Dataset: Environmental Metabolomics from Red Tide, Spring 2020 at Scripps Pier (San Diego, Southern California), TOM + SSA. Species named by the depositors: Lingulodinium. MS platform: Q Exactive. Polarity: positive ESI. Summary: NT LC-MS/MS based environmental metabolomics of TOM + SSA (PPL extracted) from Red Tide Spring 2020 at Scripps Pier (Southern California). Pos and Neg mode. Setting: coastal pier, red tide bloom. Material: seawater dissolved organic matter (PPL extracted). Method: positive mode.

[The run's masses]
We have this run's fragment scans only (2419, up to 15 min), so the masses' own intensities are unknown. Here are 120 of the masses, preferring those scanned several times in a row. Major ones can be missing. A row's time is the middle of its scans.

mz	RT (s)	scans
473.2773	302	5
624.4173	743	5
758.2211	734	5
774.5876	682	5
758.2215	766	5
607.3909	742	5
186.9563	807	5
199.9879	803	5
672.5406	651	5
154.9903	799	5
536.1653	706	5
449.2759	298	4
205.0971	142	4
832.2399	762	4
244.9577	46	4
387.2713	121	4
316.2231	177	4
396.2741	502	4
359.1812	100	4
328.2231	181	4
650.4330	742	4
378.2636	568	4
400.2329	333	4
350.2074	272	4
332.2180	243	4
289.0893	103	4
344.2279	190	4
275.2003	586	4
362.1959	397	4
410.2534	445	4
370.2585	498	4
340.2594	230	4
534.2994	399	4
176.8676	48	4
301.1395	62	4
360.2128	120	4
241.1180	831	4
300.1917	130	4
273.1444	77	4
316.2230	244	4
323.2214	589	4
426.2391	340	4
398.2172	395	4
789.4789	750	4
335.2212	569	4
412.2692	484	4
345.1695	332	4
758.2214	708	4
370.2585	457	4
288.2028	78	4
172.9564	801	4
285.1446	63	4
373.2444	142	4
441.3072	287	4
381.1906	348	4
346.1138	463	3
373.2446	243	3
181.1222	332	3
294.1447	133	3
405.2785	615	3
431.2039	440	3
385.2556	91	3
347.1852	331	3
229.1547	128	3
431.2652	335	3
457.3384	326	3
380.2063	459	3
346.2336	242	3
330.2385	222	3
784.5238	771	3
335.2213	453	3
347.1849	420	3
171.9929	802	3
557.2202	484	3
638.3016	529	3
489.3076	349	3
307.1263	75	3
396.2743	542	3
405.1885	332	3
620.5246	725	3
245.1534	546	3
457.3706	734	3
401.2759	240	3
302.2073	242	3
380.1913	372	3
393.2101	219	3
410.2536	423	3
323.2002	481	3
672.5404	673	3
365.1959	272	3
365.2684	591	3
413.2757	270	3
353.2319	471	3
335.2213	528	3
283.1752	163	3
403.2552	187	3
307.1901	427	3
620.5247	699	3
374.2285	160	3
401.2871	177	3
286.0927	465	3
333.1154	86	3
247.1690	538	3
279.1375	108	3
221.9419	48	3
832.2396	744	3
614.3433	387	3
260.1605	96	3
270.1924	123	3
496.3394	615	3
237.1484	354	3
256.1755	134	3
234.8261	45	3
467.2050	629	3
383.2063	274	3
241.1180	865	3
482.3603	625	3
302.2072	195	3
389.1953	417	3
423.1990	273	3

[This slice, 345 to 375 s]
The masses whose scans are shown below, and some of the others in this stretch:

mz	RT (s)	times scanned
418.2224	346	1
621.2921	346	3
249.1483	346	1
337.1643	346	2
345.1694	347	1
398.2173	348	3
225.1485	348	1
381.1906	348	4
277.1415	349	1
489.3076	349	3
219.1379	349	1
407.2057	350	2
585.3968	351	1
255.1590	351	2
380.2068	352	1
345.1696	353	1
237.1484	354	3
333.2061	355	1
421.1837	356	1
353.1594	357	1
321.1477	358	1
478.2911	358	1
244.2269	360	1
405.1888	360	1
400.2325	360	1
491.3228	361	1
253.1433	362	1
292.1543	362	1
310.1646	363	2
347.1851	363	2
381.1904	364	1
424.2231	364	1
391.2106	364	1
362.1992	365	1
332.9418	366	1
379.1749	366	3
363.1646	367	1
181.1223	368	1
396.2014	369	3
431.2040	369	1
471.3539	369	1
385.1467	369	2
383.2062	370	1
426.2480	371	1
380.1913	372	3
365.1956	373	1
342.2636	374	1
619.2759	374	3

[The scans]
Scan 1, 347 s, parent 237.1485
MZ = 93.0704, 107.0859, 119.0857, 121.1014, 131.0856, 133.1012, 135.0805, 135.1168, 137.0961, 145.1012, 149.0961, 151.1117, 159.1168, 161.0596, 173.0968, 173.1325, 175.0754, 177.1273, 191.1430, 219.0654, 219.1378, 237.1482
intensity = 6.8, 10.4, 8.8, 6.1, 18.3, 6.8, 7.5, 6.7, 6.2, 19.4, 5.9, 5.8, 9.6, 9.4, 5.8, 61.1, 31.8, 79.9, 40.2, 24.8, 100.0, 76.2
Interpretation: Ion formula C14H21O3+; adduct and structure open. Confidence 1.00.

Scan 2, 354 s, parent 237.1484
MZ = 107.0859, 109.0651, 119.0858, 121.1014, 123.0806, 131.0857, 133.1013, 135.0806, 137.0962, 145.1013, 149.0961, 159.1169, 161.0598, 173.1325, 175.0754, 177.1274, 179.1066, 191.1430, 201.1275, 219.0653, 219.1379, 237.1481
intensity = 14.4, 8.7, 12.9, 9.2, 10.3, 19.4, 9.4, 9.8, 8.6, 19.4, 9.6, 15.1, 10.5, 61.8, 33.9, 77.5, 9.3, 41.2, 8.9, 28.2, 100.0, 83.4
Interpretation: Ion formula C14H21O3+; adduct and structure open. Confidence 1.00.

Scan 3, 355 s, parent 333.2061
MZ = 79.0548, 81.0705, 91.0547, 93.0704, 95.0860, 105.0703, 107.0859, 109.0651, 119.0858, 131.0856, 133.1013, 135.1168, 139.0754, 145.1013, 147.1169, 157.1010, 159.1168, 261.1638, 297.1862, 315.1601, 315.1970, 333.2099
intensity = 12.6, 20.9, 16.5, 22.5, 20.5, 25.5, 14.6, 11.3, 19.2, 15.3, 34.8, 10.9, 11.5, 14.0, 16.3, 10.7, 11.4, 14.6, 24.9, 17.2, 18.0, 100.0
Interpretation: Level 3: C20H28O4 | [M+H]+ | 5-[2-(furan-3-yl)ethyl]-8a-(hydroxymethyl)-5,6-dimethyl-3,4,4a,6,7,8-hexahydronaphthalene-1-carboxylic acid or isomer | CC1CCC2(CO)C(C(=O)O)=CCCC2C1(C)CCc1ccoc1. Class: Prenol lipids.

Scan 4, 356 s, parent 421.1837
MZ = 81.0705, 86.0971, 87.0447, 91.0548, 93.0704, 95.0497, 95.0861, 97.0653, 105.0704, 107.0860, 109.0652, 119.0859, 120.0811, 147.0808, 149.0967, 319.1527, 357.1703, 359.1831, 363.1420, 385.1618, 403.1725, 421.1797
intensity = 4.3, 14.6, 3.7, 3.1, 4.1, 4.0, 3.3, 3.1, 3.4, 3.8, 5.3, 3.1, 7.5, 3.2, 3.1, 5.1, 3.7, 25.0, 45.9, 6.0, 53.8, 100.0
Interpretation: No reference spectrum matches. No formula scored well. Fragments with one fitting formula: 120.0811 C8H10N+, 109.0652 C7H9O+, 95.0497 C6H7O+, 93.0704 C7H9+, 86.0971 C5H12N+. Possible markers: 86.0971 (leucine or isoleucine immonium).

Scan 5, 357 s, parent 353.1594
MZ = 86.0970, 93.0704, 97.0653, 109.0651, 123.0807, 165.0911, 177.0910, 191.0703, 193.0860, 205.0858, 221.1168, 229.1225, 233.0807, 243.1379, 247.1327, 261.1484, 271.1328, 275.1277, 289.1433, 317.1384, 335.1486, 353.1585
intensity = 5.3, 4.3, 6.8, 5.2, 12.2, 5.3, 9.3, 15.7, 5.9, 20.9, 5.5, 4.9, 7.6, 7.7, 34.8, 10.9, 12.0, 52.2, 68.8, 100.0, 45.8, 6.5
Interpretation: Ion C18H25O7+, likely [M+H]+ of C18H24O7; structure open. Confidence 0.92.

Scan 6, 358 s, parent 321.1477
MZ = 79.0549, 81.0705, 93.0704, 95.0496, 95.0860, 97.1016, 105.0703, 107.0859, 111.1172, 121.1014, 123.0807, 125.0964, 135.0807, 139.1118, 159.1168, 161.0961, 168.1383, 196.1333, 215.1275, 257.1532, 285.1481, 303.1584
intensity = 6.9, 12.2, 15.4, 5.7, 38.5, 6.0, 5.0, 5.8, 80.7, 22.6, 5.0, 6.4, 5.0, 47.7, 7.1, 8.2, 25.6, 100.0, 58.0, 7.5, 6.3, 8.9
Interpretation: Ion formula probably C13H25N2O5S+. Confidence 0.56.
Chance of each structure for C13H24N2O5S [M+H]+: CCCCCCC=CC(=O)NCC(=O)NCCS(=O)(=O)O (in silico) 0.14; something else 0.86

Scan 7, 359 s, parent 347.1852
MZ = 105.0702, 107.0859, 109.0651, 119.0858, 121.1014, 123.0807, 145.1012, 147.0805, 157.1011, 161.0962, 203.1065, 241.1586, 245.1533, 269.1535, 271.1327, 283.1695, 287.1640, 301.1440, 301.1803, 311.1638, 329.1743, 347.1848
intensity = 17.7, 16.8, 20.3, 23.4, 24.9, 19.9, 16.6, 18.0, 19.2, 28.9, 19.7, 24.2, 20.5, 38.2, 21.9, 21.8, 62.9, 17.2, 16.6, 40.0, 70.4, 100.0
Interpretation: Precursor ion composition C20H27O5+; no structure assigned.

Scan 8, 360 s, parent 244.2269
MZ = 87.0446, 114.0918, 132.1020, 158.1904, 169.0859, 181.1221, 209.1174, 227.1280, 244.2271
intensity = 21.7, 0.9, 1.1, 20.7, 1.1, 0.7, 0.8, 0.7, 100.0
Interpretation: [M]+ of C14H30NO2, probably 3-carboxypropyl-dimethyl-octylazanium, CCCCCCCC[N+](C)(C)CCCC(=O)O. Confidence 0.78.
Chance of each structure for C14H30NO2 [M]+: 3-carboxypropyl-dimethyl-octylazanium, CCCCCCCC[N+](C)(C)CCCC(=O)O 0.78; something else 0.22

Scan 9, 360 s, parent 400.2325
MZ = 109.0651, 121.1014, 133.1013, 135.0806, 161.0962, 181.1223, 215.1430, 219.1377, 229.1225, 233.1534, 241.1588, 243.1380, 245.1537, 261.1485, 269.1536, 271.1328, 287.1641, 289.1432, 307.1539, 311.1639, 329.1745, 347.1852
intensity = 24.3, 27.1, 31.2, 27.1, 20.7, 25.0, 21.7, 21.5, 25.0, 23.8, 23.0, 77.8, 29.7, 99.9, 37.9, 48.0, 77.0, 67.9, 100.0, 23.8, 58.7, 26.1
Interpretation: Ion C20H34NO7+, likely [M+NH4]+ of C20H30O7; structure open. Confidence 0.95.

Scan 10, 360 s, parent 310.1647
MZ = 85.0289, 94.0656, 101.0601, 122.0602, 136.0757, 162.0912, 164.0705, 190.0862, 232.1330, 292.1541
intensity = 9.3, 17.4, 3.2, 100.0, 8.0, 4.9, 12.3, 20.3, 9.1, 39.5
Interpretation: Ion formula C16H24NO5+; adduct and structure open. Confidence 0.95.

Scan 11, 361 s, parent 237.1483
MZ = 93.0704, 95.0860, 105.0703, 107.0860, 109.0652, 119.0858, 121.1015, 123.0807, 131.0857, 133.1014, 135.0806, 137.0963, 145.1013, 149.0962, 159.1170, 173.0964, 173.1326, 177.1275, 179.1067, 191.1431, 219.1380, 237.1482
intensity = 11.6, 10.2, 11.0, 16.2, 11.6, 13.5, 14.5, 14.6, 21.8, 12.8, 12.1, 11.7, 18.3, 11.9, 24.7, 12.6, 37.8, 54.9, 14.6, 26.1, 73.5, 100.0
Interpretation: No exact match. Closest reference: parthenolide, C=C1C(=O)OC2C1CCC(C)=CCCC1(C)OC21 ([M+H]+ 249.1485), shifted by -12.0000 (-C). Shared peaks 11, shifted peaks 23. That gives C14H20O3 ([M+H]+). The scaffold is a hypothesis.

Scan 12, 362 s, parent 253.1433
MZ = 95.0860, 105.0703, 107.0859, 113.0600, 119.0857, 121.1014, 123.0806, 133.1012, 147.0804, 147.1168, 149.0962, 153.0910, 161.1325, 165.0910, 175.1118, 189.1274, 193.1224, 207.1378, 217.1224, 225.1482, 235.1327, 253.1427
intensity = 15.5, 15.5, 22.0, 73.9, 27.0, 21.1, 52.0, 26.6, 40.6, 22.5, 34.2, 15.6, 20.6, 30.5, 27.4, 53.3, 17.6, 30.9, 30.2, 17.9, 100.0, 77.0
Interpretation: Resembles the [M+H-H2O]+ spectrum of artemisinin (CC1CCC2C(C)C(=O)OC3OC4(C)CCC1C32OO4, m/z 265.1434); the precursor differs by -C. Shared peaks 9, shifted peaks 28. Ion formula C14H21O4+. The scaffold is a hypothesis.

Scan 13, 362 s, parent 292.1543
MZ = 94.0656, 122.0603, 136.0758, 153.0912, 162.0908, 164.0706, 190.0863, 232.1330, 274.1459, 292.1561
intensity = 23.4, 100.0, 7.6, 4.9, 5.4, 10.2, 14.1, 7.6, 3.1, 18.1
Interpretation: Ion formula C16H22NO4+; adduct and structure open. Confidence 1.00.

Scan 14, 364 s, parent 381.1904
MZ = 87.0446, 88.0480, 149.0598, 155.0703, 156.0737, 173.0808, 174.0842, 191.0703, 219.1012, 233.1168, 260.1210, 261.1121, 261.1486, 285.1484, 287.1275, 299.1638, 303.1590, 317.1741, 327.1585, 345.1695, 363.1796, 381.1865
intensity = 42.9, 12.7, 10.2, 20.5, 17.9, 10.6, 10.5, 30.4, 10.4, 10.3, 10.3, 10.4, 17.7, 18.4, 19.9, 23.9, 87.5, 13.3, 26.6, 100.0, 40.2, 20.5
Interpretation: Ion C20H29O7+, likely [M+H]+ of C20H28O7; structure open. Confidence 0.95.

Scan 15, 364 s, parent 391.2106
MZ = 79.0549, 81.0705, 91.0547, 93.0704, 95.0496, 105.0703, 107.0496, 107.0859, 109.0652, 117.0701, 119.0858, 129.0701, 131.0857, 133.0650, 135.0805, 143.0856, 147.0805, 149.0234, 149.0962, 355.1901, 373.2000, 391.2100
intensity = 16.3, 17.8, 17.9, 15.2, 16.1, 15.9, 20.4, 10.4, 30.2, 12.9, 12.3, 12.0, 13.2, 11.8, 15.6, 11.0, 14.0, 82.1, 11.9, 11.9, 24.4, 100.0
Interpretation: The ion is best explained as C22H31O6+.

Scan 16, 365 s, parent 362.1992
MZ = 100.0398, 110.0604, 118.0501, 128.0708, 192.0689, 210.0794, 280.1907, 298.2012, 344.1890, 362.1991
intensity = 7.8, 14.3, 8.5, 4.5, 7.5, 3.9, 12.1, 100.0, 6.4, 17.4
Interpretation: Level 4: C17H31NO5S | [M+H]+.

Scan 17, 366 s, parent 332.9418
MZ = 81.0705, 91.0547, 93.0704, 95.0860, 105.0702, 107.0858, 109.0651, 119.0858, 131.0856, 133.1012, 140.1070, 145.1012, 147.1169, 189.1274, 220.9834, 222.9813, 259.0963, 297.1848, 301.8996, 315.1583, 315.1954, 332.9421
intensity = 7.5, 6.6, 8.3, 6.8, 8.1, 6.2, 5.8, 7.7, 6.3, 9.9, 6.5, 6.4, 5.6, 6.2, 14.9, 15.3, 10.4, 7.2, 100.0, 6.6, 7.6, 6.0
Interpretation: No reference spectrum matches. No formula scored well. Losses from the precursor: CH5N to 301.8996. Fragments with one fitting formula: 119.0858 C9H11+, 105.0702 C8H9+, 95.0860 C7H11+, 93.0704 C7H9+, 81.0705 C6H9+.

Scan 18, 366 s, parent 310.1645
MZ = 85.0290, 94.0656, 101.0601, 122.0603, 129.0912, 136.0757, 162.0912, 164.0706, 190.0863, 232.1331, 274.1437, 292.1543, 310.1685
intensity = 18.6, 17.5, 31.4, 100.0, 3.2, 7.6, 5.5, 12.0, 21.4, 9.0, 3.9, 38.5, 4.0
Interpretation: Ion formula C16H24NO5+; adduct and structure open. Confidence 0.95.

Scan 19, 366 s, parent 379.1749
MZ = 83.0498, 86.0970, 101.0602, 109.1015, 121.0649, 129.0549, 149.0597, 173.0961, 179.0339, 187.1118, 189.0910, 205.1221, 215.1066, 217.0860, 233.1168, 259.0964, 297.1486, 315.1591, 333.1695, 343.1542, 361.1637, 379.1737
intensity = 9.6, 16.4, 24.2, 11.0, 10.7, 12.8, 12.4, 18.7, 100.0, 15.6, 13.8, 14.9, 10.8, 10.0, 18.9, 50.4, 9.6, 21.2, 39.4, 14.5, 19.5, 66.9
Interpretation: Best formula C20H26O7 as [M+H]+; not identified further.

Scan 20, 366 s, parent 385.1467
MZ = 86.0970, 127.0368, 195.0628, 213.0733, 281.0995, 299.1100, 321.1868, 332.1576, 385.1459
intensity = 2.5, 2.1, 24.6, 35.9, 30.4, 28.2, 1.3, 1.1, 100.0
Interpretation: [M+Na]+ of C16H26O9, probably CC(O)CC(=O)OC(C)CC(=O)OC(C)CC(=O)OC(C)CC(=O)O. Confidence 0.78. Class: Carboxylic acids and derivatives.
Chance of each structure for C16H26O9 [M+Na]+: CC(O)CC(=O)OC(C)CC(=O)OC(C)CC(=O)OC(C)CC(=O)O 0.78; something else 0.22

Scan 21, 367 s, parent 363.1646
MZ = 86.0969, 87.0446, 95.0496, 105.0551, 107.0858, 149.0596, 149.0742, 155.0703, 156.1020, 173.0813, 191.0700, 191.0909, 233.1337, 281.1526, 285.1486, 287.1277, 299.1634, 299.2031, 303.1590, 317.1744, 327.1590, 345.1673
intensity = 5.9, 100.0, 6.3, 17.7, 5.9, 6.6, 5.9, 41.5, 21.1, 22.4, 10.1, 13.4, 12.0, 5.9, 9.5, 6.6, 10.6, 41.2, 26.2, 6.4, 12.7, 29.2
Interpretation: Comes out with scan 20, and together they fit one molecule, C16H26O9, as [M+Na]+ there and [M+H]+ here. So this ion is probably C16H27O9+.

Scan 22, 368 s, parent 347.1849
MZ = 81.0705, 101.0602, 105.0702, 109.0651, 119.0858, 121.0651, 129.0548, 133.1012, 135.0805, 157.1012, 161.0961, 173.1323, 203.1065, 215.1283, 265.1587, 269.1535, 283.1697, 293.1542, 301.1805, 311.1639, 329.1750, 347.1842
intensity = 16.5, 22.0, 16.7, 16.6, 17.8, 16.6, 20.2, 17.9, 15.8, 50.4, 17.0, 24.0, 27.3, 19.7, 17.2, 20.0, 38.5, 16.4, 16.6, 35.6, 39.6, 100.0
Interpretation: Elutes with scan 9, and together they fit one molecule, C20H30O7, as [M+NH4]+ there and [M+H-2H2O]+ here. The ion is then C20H27O5+.

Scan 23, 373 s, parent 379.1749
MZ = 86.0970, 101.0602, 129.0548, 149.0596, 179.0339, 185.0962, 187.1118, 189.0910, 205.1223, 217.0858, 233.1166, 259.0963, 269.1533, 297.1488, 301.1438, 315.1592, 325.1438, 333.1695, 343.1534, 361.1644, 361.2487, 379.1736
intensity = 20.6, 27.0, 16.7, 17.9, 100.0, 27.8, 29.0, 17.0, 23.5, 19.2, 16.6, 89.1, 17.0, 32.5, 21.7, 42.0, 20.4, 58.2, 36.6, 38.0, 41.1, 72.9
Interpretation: Formula only (level 4): C20H26O7, [M+H]+.

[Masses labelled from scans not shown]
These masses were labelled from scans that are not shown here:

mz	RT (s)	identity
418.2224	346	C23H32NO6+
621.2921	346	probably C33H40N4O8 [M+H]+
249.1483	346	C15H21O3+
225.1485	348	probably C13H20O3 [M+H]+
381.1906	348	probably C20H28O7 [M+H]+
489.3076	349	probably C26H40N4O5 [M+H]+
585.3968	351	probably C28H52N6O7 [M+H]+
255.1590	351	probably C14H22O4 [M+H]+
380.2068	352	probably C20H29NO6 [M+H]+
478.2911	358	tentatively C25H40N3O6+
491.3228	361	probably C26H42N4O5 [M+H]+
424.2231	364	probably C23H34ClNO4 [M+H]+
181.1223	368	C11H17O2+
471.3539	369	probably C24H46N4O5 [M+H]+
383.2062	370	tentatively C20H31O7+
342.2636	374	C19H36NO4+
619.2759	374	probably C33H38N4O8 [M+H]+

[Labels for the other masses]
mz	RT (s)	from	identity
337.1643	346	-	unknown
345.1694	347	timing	probably [M+H-2H2O]+ of the molecule that gives 381.1906 (C20H28O7)
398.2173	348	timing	probably [M+NH4]+ of the molecule that gives 381.1906 (C20H28O7)
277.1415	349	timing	probably [M+Na]+ of the molecule that gives 255.1590 (C14H22O4)
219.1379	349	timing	probably [M+H-2H2O]+ of the molecule that gives 255.1590 (C14H22O4)
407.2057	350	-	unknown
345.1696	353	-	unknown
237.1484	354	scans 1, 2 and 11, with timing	probably [M+H-H2O]+ of the molecule that gives 255.1590 (C14H22O4)
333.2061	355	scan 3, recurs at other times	tentatively 5-[2-(furan-3-yl)ethyl]-8a-(hydroxymethyl)-5,6-dimethyl-3,4,4a,6,7,8-hexahydronaphthalene-1-carboxylic acid or an isomer, C20H28O4 [M+H]+ (perhaps background, or a peak's tail)
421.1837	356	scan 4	unknown
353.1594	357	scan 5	probably C18H24O7 [M+H]+
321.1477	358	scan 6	tentatively C13H25N2O5S+
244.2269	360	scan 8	likely 3-carboxypropyl-dimethyl-octylazanium, C14H30NO2 [M]+, usually a lab contaminant
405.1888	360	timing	probably [M+Na]+ of the molecule that gives 400.2325 (C20H30O7)
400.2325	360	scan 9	probably C20H30O7 [M+NH4]+
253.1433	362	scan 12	C14H21O4+
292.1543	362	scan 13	C16H22NO4+
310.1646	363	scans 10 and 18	C16H24NO5+
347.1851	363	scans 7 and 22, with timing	probably [M+H-2H2O]+ of the molecule that gives 400.2325 (C20H30O7)
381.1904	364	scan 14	probably C20H28O7 [M+H]+
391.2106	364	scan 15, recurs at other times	C22H31O6+ (perhaps background, or a peak's tail)
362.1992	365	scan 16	probably C17H31NO5S [M+H]+
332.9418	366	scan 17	unknown
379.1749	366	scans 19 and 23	probably C20H26O7 [M+H]+
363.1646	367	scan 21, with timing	probably [M+H]+ of the molecule that gives 385.1467 (C16H26O9)
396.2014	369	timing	probably [M+NH4]+ of the molecule that gives 379.1749 (C20H26O7)
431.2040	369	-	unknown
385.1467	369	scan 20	likely CC(O)CC(=O)OC(C)CC(=O)OC(C)CC(=O)OC(C)CC(=O)O, C16H26O9 [M+Na]+
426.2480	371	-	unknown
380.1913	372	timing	probably [M+NH4]+ of the molecule that gives 385.1467 (C16H26O9)
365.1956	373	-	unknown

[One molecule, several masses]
- At 348 s, 3 masses probably come from one molecule, C20H28O7: 381.1906 [M+H]+, 398.2173 [M+NH4]+ and 345.1694 [M+H-2H2O]+.
- At 351 s, 4 masses probably come from one molecule, C14H22O4: 255.1590 [M+H]+, 277.1415 [M+Na]+, 237.1484 [M+H-H2O]+ and 219.1379 [M+H-2H2O]+.
- At 360 s, 3 masses probably come from one molecule, C20H30O7: 400.2325 [M+NH4]+, 405.1888 [M+Na]+ and 347.1851 [M+H-2H2O]+.
- At 366 s, 2 masses probably come from one molecule, C20H26O7: 379.1749 [M+H]+ and 396.2014 [M+NH4]+.
- At 369 s, 3 masses probably come from one molecule, likely CC(O)CC(=O)OC(C)CC(=O)OC(C)CC(=O)OC(C)CC(=O)O (C16H26O9): 385.1467 [M+Na]+, 363.1646 [M+H]+ and 380.1913 [M+NH4]+.